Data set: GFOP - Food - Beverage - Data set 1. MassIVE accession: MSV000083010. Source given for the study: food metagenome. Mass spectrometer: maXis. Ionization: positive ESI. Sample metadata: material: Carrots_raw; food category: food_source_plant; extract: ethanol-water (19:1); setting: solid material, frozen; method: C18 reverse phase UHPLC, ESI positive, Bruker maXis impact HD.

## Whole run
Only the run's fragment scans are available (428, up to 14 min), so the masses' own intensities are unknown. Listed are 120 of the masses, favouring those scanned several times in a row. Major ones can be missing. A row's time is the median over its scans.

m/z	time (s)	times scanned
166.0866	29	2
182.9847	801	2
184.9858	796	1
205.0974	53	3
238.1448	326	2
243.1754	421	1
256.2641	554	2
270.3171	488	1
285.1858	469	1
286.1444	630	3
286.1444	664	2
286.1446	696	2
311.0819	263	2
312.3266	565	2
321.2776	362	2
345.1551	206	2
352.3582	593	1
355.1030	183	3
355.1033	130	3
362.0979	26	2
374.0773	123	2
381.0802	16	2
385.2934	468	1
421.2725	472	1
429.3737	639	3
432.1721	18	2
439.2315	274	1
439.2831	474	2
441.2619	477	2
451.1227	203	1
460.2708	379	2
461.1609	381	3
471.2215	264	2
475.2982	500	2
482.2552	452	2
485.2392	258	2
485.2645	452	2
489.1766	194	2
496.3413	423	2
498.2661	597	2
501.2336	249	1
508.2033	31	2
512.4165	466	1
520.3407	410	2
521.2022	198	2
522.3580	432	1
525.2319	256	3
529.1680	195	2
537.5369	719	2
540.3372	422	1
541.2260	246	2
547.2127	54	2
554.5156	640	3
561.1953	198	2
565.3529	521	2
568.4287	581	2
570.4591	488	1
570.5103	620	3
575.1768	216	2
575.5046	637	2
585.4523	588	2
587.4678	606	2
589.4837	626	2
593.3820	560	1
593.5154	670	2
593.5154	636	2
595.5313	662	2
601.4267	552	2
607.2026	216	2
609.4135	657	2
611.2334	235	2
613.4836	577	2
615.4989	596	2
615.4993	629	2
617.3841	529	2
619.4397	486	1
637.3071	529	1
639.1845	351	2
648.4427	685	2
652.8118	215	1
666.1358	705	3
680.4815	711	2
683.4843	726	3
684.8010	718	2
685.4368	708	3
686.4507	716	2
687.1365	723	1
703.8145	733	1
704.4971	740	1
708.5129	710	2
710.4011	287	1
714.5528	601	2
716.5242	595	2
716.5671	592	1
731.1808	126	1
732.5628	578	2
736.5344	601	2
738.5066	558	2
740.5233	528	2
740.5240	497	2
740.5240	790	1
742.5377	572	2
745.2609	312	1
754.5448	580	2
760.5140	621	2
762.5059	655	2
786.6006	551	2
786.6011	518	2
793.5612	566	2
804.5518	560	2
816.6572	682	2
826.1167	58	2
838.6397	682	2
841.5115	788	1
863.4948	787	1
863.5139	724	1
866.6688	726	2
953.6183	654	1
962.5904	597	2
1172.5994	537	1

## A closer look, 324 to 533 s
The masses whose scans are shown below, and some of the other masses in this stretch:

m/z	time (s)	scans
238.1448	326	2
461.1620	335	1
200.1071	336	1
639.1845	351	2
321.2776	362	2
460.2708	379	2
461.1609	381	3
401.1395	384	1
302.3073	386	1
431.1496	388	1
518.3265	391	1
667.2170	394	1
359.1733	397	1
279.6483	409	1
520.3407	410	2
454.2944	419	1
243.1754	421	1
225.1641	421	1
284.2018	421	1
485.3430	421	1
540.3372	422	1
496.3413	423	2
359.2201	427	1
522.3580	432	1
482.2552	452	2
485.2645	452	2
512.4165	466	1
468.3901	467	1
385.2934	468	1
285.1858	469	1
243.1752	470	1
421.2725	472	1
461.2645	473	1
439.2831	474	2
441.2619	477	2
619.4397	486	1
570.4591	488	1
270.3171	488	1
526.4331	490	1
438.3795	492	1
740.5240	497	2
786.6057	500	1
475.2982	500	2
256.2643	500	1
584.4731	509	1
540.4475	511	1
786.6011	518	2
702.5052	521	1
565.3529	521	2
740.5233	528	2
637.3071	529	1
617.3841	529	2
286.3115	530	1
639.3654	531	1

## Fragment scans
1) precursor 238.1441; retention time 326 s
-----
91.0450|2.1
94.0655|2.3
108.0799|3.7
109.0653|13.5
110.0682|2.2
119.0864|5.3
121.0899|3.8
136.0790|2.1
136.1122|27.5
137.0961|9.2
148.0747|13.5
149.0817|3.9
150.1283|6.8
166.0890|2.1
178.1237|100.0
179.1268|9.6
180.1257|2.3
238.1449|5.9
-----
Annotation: Ion formula C13H20NO3+; adduct and structure open. A better scan would help confirm this.

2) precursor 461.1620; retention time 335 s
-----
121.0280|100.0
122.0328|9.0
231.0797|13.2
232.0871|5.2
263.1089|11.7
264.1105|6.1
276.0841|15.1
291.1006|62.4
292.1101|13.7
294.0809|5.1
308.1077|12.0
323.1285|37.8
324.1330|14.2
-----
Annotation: Likely formula C27H24O7 ([M+H]+, ion C27H25O7+).
Fragment ions: 323.1285 = C20H19O4+ loss of C7H6O3; 292.1101 = C19H16O3+•; 291.1006 = C19H15O3+ loss of C8H10O4; 231.0797 = C17H11O+; 121.0280 = C7H5O2+

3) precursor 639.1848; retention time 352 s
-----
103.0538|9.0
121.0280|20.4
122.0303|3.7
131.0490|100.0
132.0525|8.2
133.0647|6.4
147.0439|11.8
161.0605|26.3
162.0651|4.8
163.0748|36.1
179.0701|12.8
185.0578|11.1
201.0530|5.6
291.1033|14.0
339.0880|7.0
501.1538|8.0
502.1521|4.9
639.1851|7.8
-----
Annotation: Likely formula C34H32O11 ([M+Na]+, ion C34H32NaO11+). Likely class: Furanoid lignans.
Fragment ions: 639.1851 = precursor; 201.0530 = C10H10NaO3+; 185.0578 = C10H10NaO2+; 179.0701 = C10H11O3+; 163.0748 = C10H11O2+; 161.0605 = C10H9O2+; 147.0439 = C9H7O2+; 133.0647 = C9H9O+; 131.0490 = C9H7O+; 121.0280 = C7H5O2+; 103.0538 = C8H7+
Chance of each structure for C34H32O11 [M+Na]+: COc1cc(C(O)C(COC(=O)c2ccc(O)cc2)Oc2ccc(C=CCOC(=O)c3ccc(O)cc3)cc2OC)ccc1O (in silico), p=0.16; COc1ccc(C(O)C(COC(=O)c2ccc(O)cc2)Oc2ccc(C=CCOC(=O)c3ccc(O)cc3)cc2OC)cc1O (in silico), p=0.08; none of these, p=0.76

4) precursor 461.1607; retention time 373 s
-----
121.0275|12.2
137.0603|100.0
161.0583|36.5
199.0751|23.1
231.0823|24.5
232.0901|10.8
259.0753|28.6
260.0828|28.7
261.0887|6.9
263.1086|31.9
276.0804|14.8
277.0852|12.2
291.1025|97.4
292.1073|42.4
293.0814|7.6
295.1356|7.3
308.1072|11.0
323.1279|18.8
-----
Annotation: Likely formula C27H24O7 ([M+H]+, ion C27H25O7+).
Fragment ions: 323.1279 = C20H19O4+ loss of C7H6O3; 293.0814 = C18H13O4+ loss of C9H12O3; 291.1025 = C19H15O3+ loss of C8H10O4; 277.0852 = C18H13O3+ loss of C9H12O4; 260.0828 = C18H12O2+•; 259.0753 = C18H11O2+; 199.0751 = C13H11O2+; 137.0603 = C8H9O2+; 121.0275 = C7H5O2+

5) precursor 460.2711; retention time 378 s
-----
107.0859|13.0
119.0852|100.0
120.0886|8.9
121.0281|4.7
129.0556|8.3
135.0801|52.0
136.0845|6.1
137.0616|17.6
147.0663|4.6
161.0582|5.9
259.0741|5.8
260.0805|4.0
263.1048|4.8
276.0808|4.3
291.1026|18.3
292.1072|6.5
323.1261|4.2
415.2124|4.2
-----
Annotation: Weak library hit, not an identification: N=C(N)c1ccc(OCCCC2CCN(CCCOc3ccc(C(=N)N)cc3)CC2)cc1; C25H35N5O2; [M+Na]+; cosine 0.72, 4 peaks. Small ions: 119.0852 C9H11+, 107.0859 C8H11+.

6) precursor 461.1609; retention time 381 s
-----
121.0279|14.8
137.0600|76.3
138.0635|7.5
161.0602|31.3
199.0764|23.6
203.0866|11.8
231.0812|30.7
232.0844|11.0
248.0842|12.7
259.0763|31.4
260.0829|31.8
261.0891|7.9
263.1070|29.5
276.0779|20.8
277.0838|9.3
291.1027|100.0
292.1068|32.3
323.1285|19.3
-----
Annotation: Likely formula C27H24O7 ([M+H]+, ion C27H25O7+).
Fragment ions: 323.1285 = C20H19O4+ loss of C7H6O3; 291.1027 = C19H15O3+ loss of C8H10O4; 276.0779 = C18H12O3+•; 263.1070 = C18H15O2+ loss of C9H10O5; 260.0829 = C18H12O2+•; 259.0763 = C18H11O2+; 248.0842 = C17H12O2+•; 231.0812 = C17H11O+; 161.0602 = C10H9O2+; 137.0600 = C8H9O2+; 121.0279 = C7H5O2+

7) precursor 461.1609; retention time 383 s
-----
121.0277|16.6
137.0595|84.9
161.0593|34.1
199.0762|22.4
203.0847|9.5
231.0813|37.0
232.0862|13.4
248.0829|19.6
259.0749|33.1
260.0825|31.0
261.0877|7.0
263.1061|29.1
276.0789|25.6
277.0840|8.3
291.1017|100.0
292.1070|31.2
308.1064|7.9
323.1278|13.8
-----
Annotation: Likely formula C27H24O7 ([M+H]+, ion C27H25O7+).
Fragment ions: 323.1278 = C20H19O4+ loss of C7H6O3; 291.1017 = C19H15O3+ loss of C8H10O4; 276.0789 = C18H12O3+•; 263.1061 = C18H15O2+ loss of C9H10O5; 260.0825 = C18H12O2+•; 259.0749 = C18H11O2+; 248.0829 = C17H12O2+•; 231.0813 = C17H11O+; 203.0847 = C16H11+; 199.0762 = C13H11O2+; 161.0593 = C10H9O2+; 137.0595 = C8H9O2+; 121.0277 = C7H5O2+

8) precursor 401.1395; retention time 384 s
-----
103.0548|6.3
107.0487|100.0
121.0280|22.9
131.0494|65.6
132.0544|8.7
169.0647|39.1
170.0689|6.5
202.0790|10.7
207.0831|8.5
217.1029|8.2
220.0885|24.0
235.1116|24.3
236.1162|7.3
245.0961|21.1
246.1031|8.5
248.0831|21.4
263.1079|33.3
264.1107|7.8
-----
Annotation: Tentative composition C25H21O5+.
Fragment ions: 263.1079 = C18H15O2+ loss of C7H6O3; 248.0831 = C17H12O2+•; 245.0961 = C18H13O+ loss of C7H8O4; 235.1116 = C17H15O+ loss of C8H6O4; 220.0885 = C16H12O+•; 169.0647 = C12H9O+; 131.0494 = C9H7O+; 121.0280 = C7H5O2+; 107.0487 = C7H7O+; 103.0548 = C8H7+

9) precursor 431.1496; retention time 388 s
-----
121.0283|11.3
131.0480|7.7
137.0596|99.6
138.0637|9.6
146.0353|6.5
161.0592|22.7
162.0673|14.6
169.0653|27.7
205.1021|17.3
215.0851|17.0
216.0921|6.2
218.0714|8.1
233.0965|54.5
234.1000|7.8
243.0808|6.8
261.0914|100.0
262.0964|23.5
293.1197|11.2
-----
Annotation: Likely formula C26H22O6 ([M+H]+, ion C26H23O6+).
Fragment ions: 261.0914 = C18H13O2+ loss of C8H10O4; 243.0808 = C18H11O+ loss of C8H12O5; 233.0965 = C17H13O+ loss of C9H10O5; 215.0851 = C17H11+; 205.1021 = C16H13+; 169.0653 = C12H9O+; 162.0673 = C10H10O2+•; 161.0592 = C10H9O2+; 137.0596 = C8H9O2+; 121.0283 = C7H5O2+
Chance of each structure for C26H22O6 [M+H]+: C=C1c2cc(C=CCOC(=O)c3ccc(O)cc3)ccc2OC1c1ccc(O)c(OC)c1 (in silico), p=0.13; none of these, p=0.87

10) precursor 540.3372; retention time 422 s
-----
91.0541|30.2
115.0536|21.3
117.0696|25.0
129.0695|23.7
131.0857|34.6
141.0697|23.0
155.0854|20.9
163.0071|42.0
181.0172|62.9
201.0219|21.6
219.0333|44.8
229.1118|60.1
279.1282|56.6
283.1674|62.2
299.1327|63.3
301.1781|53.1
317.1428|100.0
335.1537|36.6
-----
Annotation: Small ions: 155.0854 C12H11+, 141.0697 C11H9+, 131.0857 C10H11+, 129.0695 C10H9+, 117.0696 C9H9+, 115.0536 C9H7+, 91.0541 C7H7+.

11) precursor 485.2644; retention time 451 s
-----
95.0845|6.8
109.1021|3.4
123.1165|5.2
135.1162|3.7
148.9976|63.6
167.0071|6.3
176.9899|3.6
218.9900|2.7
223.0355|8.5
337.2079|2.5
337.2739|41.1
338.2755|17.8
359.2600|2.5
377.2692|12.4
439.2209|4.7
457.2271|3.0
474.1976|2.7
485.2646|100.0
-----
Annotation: Tentatively CCCCCC=CCC=CCCCCCCCC(=O)OCC(O)COP(=O)(O)OCC or a related isomer (C23H43O7P, [M+Na]+). Likely class: Glycerophospholipids.
Fragment ions: 485.2646 = precursor; 439.2209 = C21H37NaO6P+ loss of C2H6O; 377.2692 = C23H37O4+; 337.2739 = C21H37O3+ loss of C2H6NaO4P; 167.0071 = C2H9NaO5P+; 148.9976 = C2H7NaO4P+; 135.1162 = C10H15+; 123.1165 = C9H15+; 109.1021 = C8H13+; 95.0845 = C7H11+
Chance of each structure for C23H43O7P [M+Na]+: CCCCCC=CCC=CCCCCCCCC(=O)OCC(O)COP(=O)(O)OCC, p=0.35; CCCCCC=CCC=CCCCCCCCC(=O)OCC(O)COP(=O)(OC)OC (in silico), p=0.07; none of these, p=0.58

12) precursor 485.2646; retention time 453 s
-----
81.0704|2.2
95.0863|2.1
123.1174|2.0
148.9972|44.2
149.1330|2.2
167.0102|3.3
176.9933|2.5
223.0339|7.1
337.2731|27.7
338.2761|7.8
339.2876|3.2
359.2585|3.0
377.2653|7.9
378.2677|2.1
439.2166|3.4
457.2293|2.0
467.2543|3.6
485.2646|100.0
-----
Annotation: Tentatively CCCCCC=CCC=CCCCCCCCC(=O)OCC(O)COP(=O)(O)OCC or a related isomer (C23H43O7P, [M+Na]+). Likely class: Glycerophospholipids.
Fragment ions: 485.2646 = precursor; 467.2543 = C23H41NaO6P+ loss of H2O; 377.2653 = C21H38NaO4+ loss of C2H5O3P; 339.2876 = C19H40NaO3+ loss of C4H3O4P; 337.2731 = C21H37O3+ loss of C2H6NaO4P; 223.0339 = C5H13NaO6P+; 149.1330 = C11H17+; 148.9972 = C2H7NaO4P+; 123.1174 = C9H15+; 95.0863 = C7H11+; 81.0704 = C6H9+
Chance of each structure for C23H43O7P [M+Na]+: CCCCCC=CCC=CCCCCCCCC(=O)OCC(O)COP(=O)(O)OCC, p=0.35; CCCCCC=CCC=CCCCCCCCC(=O)OCC(O)COP(=O)(OC)OC (in silico), p=0.07; none of these, p=0.58

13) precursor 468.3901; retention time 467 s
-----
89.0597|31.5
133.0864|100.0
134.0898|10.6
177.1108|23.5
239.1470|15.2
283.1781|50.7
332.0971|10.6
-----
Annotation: Likely formula C24H50O7 ([M+NH4]+, ion C24H54NO7+). Likely class: Organooxygen compounds. A better scan would help confirm this.
Chance of each structure for C24H50O7 [M+NH4]+: Hexaethylene glycol monododecyl ether, CCCCCCCCCCCCOCCOCCOCCOCCOCCOCCO, p=0.42; none of these, p=0.58

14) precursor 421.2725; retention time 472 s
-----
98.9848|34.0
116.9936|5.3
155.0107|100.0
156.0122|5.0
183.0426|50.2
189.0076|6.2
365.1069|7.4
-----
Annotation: Tentative composition C21H42O6P+.
Fragment ions: 155.0107 = C3H8O5P+; 98.9848 = H4O4P+

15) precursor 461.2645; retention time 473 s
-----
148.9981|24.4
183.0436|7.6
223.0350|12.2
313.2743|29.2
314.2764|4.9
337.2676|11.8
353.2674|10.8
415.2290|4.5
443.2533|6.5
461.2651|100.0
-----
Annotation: Tentatively CCCCCCCCCCCCCCCC(=O)OCC(O)COP(=O)(O)OCC or a related isomer (C21H43O7P, [M+Na]+). Likely class: Glycerophospholipids.
Fragment ions: 461.2651 = precursor; 443.2533 = C21H41NaO6P+ loss of H2O; 313.2743 = C19H37O3+ loss of C2H6NaO4P; 223.0350 = C5H13NaO6P+; 148.9981 = C2H7NaO4P+

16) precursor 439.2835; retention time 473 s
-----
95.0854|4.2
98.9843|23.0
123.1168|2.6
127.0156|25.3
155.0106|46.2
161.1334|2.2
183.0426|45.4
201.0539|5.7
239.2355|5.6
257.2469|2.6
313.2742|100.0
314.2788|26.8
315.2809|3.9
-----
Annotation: Elutes with scan 15, and the two masses fit one molecule, C21H43O7P, as [M+Na]+ there and [M+H]+ here. Tentatively CCCCCCCCCCCCCCCC(=O)OCC(O)COP(=O)(O)OCC or a related isomer (C21H43O7P, [M+H]+). Likely class: Glycerophospholipids.
Fragment ions: 313.2742 = C19H37O3+ loss of C2H7O4P; 183.0426 = C5H12O5P+; 155.0106 = C3H8O5P+; 127.0156 = C2H8O4P+; 98.9843 = H4O4P+; 95.0854 = C7H11+

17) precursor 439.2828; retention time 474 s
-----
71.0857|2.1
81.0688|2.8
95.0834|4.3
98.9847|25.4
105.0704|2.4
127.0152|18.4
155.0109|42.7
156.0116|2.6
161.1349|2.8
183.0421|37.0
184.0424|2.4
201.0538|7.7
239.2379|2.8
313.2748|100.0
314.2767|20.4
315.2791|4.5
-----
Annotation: Comes out with scan 15, and together they fit one molecule, C21H43O7P, as [M+Na]+ there and [M+H]+ here. Tentatively CCCCCCCCCCCCCCCC(=O)OCC(O)COP(=O)(O)OCC or a related isomer (C21H43O7P, [M+H]+). Likely class: Glycerophospholipids.
Fragment ions: 313.2748 = C19H37O3+ loss of C2H7O4P; 183.0421 = C5H12O5P+; 155.0109 = C3H8O5P+; 127.0152 = C2H8O4P+; 98.9847 = H4O4P+

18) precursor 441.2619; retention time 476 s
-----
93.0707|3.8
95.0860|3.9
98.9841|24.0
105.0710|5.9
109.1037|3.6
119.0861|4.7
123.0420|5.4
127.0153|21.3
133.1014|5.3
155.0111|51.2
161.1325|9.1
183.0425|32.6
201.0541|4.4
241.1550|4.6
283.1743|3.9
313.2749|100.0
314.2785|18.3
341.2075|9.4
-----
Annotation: Likely formula C20H41O8P ([M+H]+, ion C20H42O8P+).
Fragment ions: 341.2075 = C15H34O6P+ loss of C5H8O2; 313.2749 = C19H37O3+ loss of CH5O5P; 183.0425 = C5H12O5P+; 161.1325 = C12H17+; 155.0111 = C3H8O5P+; 133.1014 = C10H13+; 127.0153 = C2H8O4P+; 119.0861 = C9H11+; 98.9841 = H4O4P+
Chance of each structure for C20H41O8P [M+H]+: CCCCCCCCCCCCCCCC(=O)OC(COCO)COP(=O)(O)O, p=0.07; CCCCCCCCCCCCCC(=O)OCC(O)COP(=O)(O)OCC(C)O, p=0.04; none of these, p=0.89

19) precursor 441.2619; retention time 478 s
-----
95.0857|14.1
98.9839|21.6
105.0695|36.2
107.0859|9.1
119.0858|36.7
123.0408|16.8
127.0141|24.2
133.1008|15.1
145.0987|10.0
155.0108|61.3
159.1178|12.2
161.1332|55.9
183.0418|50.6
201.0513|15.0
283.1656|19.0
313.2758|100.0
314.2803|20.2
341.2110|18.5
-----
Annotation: Tentative composition C20H42O8P+.
Fragment ions: 283.1656 = C12H28O5P+ loss of C8H14O3; 201.0513 = C5H14O6P+; 183.0418 = C5H12O5P+; 161.1332 = C12H17+; 155.0108 = C3H8O5P+; 133.1008 = C10H13+; 119.0858 = C9H11+; 107.0859 = C8H11+; 105.0695 = C8H9+; 98.9839 = H4O4P+; 95.0857 = C7H11+

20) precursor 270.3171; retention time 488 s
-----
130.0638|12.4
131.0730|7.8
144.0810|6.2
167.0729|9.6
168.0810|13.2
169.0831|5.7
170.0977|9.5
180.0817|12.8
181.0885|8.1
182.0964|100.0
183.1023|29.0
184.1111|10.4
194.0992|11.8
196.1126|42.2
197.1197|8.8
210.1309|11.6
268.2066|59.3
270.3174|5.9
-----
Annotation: Tentative composition C18H40N+. A better scan would help confirm this. Much of the strong signal is not assigned to this ion.

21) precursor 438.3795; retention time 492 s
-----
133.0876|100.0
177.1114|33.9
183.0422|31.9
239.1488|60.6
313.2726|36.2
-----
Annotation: Tentative composition C23H52NO6+.
Fragment ions: 239.1488 = C10H23O6+ loss of C13H29N

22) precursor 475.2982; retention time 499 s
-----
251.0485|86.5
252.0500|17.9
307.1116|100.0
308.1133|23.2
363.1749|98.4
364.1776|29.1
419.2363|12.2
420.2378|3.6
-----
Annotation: Tentative composition C28H44O4P+. A better scan would help confirm this.

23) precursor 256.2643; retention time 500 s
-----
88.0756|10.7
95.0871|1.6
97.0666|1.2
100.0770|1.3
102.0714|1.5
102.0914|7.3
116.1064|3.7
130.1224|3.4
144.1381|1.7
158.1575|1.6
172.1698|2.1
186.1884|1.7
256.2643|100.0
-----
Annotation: [M+H]+ of C16H33NO; probably Palmitamide, CCCCCCCCCCCCCCCC(N)=O or a near isomer. Likely class: Fatty Acyls.
Fragment ions: 256.2643 = precursor; 172.1698 = C10H22NO+ loss of C6H12; 144.1381 = C8H18NO+ loss of C8H16; 130.1224 = C7H16NO+ loss of C9H18; 116.1064 = C6H14NO+ loss of C10H20; 102.0914 = C5H12NO+ loss of C11H22; 88.0756 = C4H10NO+ loss of C12H24

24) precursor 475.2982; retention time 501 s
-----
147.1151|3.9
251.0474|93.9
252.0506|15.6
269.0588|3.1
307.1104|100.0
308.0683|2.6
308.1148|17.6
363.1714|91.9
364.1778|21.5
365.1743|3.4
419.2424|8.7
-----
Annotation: Likely formula C28H43O4P ([M+H]+, ion C28H44O4P+). Likely class: Organic phosphoric acids and derivatives.
Fragment ions: 363.1714 = C20H28O4P+ loss of C8H16; 307.1104 = C16H20O4P+ loss of C12H24; 251.0474 = C12H12O4P+

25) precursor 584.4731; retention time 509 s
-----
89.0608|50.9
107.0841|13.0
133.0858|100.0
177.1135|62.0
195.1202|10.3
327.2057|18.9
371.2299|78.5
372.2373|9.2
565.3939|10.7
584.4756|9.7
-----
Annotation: Ion formula C30H66NO9+; adduct and structure open. A better scan would help confirm this.

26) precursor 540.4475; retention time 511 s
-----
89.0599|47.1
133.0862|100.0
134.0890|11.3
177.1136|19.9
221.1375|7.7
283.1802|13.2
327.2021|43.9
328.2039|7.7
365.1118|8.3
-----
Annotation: Tentatively CCCCCCCCCCCCCCOCCOCCOCCOCCOCCOCCOCCO or a related isomer (C28H58O8, [M+NH4]+). Likely class: Organooxygen compounds.
Fragment ions: 327.2021 = C14H31O8+

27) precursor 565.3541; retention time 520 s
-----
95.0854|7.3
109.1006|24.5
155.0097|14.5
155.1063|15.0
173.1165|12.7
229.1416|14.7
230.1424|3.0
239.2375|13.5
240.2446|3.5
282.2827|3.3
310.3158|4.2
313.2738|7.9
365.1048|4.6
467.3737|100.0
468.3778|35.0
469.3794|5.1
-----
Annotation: Likely the lipid PA 25:1;O (C28H53O9P, [M+H]+).
Fragment ions: 467.3737 = C28H51O5+ loss of H3PO4; 313.2738 = C19H37O3+; 239.2375 = C16H31O+; 173.1165 = C9H17O3+; 155.1063 = C9H15O2+; 155.0097 = C3H8O5P+; 109.1006 = C8H13+; 95.0854 = C7H11+

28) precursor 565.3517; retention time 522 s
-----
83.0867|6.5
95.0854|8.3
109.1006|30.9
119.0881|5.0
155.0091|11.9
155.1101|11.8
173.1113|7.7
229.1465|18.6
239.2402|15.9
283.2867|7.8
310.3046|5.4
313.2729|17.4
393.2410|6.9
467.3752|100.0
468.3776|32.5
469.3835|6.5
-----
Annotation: Tentatively the lipid PA 25:1;O (C28H53O9P, [M+H]+). This ion alone may not settle the call.
Fragment ions: 467.3752 = C28H51O5+ loss of H3PO4; 393.2410 = C19H38O6P+ loss of C9H16O3; 313.2729 = C19H37O3+; 109.1006 = C8H13+; 95.0854 = C7H11+

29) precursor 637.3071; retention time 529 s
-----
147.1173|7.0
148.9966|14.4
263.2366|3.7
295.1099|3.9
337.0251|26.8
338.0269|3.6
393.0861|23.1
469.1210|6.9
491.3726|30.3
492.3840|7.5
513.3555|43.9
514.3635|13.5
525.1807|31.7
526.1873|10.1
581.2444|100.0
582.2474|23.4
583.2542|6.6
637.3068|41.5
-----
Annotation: Precursor loses C4H8 to 581.2444. Small ions: 147.1173 C11H15+.

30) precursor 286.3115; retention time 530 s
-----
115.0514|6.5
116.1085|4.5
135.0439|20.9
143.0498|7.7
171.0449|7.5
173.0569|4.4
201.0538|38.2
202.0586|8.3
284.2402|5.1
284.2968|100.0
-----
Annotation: Ion formula C18H40NO+; adduct and structure open. A better scan would help confirm this.

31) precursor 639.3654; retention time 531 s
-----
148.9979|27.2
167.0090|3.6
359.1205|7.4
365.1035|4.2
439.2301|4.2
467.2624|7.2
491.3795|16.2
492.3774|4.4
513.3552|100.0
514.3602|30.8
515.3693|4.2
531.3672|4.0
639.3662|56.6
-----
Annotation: Tentative composition C32H57NaO9P+.
Fragment ions: 639.3662 = precursor; 515.3693 = C30H52NaO5+ loss of C2H5O4P; 148.9979 = C2H7NaO4P+

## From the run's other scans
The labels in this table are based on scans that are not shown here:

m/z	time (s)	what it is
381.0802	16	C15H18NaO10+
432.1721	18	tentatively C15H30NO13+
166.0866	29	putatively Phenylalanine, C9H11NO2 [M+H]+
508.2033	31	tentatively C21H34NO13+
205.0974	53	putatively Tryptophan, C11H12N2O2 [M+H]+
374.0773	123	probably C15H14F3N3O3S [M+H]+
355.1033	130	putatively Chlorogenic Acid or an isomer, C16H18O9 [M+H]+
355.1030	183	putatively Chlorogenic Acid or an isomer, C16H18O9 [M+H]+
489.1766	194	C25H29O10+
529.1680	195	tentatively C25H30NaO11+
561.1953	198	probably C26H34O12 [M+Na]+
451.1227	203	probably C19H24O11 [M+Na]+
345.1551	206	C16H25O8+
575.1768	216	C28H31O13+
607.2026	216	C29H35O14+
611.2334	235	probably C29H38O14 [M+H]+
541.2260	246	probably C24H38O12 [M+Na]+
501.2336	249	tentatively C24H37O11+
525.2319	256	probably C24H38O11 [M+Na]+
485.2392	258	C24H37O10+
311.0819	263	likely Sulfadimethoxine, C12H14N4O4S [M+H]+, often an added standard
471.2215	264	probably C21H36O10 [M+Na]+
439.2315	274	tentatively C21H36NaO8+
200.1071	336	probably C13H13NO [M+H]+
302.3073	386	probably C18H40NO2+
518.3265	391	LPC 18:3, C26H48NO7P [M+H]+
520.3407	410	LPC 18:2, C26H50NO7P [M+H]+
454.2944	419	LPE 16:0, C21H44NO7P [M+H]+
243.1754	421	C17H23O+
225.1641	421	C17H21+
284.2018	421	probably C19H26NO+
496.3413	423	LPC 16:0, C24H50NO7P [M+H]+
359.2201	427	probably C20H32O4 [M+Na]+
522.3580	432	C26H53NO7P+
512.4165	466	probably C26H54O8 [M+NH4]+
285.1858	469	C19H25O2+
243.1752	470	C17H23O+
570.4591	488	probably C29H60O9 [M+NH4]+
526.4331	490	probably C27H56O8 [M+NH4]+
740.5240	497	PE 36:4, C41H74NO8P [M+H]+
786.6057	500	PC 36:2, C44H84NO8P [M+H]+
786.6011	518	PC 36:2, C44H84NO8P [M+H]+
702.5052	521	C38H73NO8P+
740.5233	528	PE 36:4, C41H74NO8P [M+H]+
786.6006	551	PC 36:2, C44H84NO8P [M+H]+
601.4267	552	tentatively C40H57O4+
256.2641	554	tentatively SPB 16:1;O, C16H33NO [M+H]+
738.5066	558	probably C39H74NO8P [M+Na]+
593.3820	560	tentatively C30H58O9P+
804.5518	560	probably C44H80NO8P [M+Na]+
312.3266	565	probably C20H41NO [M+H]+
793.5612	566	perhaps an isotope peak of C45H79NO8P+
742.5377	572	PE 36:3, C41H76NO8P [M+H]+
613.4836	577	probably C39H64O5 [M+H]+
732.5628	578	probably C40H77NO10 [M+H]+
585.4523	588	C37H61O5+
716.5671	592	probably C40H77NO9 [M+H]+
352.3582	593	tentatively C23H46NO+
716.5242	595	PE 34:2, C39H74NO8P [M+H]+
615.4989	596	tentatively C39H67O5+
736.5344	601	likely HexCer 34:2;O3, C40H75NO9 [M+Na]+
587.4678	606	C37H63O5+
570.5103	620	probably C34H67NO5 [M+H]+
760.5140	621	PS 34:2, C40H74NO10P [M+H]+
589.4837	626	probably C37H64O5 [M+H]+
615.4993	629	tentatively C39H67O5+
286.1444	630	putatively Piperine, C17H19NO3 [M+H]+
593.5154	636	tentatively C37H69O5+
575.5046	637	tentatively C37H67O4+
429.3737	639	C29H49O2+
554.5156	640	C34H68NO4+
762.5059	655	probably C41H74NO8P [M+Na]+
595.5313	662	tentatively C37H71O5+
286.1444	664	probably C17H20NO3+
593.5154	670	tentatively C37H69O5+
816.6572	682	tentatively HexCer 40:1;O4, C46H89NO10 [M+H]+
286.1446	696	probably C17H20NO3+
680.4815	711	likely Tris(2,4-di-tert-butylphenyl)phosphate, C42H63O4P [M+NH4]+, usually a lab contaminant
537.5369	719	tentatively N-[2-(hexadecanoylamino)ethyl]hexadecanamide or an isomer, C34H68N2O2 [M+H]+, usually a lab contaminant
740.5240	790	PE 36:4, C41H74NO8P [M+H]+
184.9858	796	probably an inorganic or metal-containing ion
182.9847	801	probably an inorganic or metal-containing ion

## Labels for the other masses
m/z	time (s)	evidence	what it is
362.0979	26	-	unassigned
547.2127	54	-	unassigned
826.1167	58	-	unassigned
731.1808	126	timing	probably [2M+Na]+ of the molecule that gives 355.1033 (putatively Chlorogenic Acid or an isomer)
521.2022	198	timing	probably [M+H-H2O]+ of the molecule that gives 561.1953 (C26H34O12)
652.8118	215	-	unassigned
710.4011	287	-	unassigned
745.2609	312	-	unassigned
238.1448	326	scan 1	probably C13H20NO3+
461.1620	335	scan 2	probably C27H24O7 [M+H]+
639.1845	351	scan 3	probably C34H32O11 [M+Na]+
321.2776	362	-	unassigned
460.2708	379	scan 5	unassigned
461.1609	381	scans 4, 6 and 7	probably C27H24O7 [M+H]+
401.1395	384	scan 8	tentatively C25H21O5+
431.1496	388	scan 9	probably C26H22O6 [M+H]+
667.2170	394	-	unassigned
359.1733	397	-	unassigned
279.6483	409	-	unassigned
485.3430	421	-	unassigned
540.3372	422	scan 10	unassigned
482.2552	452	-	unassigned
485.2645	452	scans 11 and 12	tentatively CCCCCC=CCC=CCCCCCCCC(=O)OCC(O)COP(=O)(O)OCC or an isomer, C23H43O7P [M+Na]+
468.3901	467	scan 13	probably C24H50O7 [M+NH4]+
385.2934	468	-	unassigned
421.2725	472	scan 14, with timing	probably [M+H-H2O]+ of the molecule that gives 439.2831 (tentatively CCCCCCCCCCCCCCCC(=O)OCC(O)COP(=O)(O)OCC or an isomer)
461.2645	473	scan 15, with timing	probably [M+Na]+ of the molecule that gives 439.2831 (tentatively CCCCCCCCCCCCCCCC(=O)OCC(O)COP(=O)(O)OCC or an isomer)
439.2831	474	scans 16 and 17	tentatively CCCCCCCCCCCCCCCC(=O)OCC(O)COP(=O)(O)OCC or an isomer, C21H43O7P [M+H]+
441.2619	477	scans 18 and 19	probably C20H41O8P [M+H]+
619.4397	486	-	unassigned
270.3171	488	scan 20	tentatively C18H40N+ (the spectrum may be mixed)
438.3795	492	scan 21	tentatively C23H52NO6+
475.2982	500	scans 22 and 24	probably C28H43O4P [M+H]+
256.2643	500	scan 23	likely Palmitamide or an isomer, C16H33NO [M+H]+, usually a lab contaminant
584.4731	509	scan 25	probably C30H66NO9+
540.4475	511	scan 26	tentatively CCCCCCCCCCCCCCOCCOCCOCCOCCOCCOCCOCCO or an isomer, C28H58O8 [M+NH4]+, usually a lab contaminant
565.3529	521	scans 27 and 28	likely PA 25:1;O, C28H53O9P [M+H]+
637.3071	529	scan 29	unassigned
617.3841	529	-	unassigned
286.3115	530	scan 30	probably C18H40NO+
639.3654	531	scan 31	tentatively C32H57NaO9P+
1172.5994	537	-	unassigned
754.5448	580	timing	probably [M+Na]+ of the molecule that gives 732.5628 (C40H77NO10)
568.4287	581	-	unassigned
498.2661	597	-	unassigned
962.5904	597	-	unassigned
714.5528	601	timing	probably [M+H]+ of the molecule that gives 736.5344 (likely HexCer 34:2;O3)
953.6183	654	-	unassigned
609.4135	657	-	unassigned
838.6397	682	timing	probably [M+Na]+ of the molecule that gives 816.6572 (tentatively HexCer 40:1;O4)
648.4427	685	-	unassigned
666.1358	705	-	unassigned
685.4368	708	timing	probably [M+Na]+ of the molecule that gives 680.4815 (likely Tris(2,4-di-tert-butylphenyl)phosphate), usually a lab contaminant
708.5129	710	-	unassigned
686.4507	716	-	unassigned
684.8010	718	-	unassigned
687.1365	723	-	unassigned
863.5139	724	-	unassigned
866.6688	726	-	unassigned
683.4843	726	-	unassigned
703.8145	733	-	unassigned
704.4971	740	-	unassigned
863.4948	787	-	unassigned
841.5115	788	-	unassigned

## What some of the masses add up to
- At 130 s, 2 masses probably come from one molecule, putatively Chlorogenic Acid or an isomer (C16H18O9): 355.1033 [M+H]+ and 731.1808 [2M+Na]+.
- At 198 s, 2 masses probably come from one molecule, C26H34O12: 561.1953 [M+Na]+ and 521.2022 [M+H-H2O]+.
- At 474 s, 3 masses probably come from one molecule, tentatively CCCCCCCCCCCCCCCC(=O)OCC(O)COP(=O)(O)OCC or an isomer (C21H43O7P): 439.2831 [M+H]+, 461.2645 [M+Na]+ and 421.2725 [M+H-H2O]+.
- At 578 s, 2 masses probably come from one molecule, C40H77NO10: 732.5628 [M+H]+ and 754.5448 [M+Na]+.
- At 601 s, 2 masses probably come from one molecule, likely HexCer 34:2;O3 (C40H75NO9): 736.5344 [M+Na]+ and 714.5528 [M+H]+.
- At 682 s, 2 masses probably come from one molecule, tentatively HexCer 40:1;O4 (C46H89NO10): 816.6572 [M+H]+ and 838.6397 [M+Na]+.
- At 711 s, 2 masses probably come from one molecule, likely Tris(2,4-di-tert-butylphenyl)phosphate (C42H63O4P), usually a lab contaminant: 680.4815 [M+NH4]+ and 685.4368 [M+Na]+.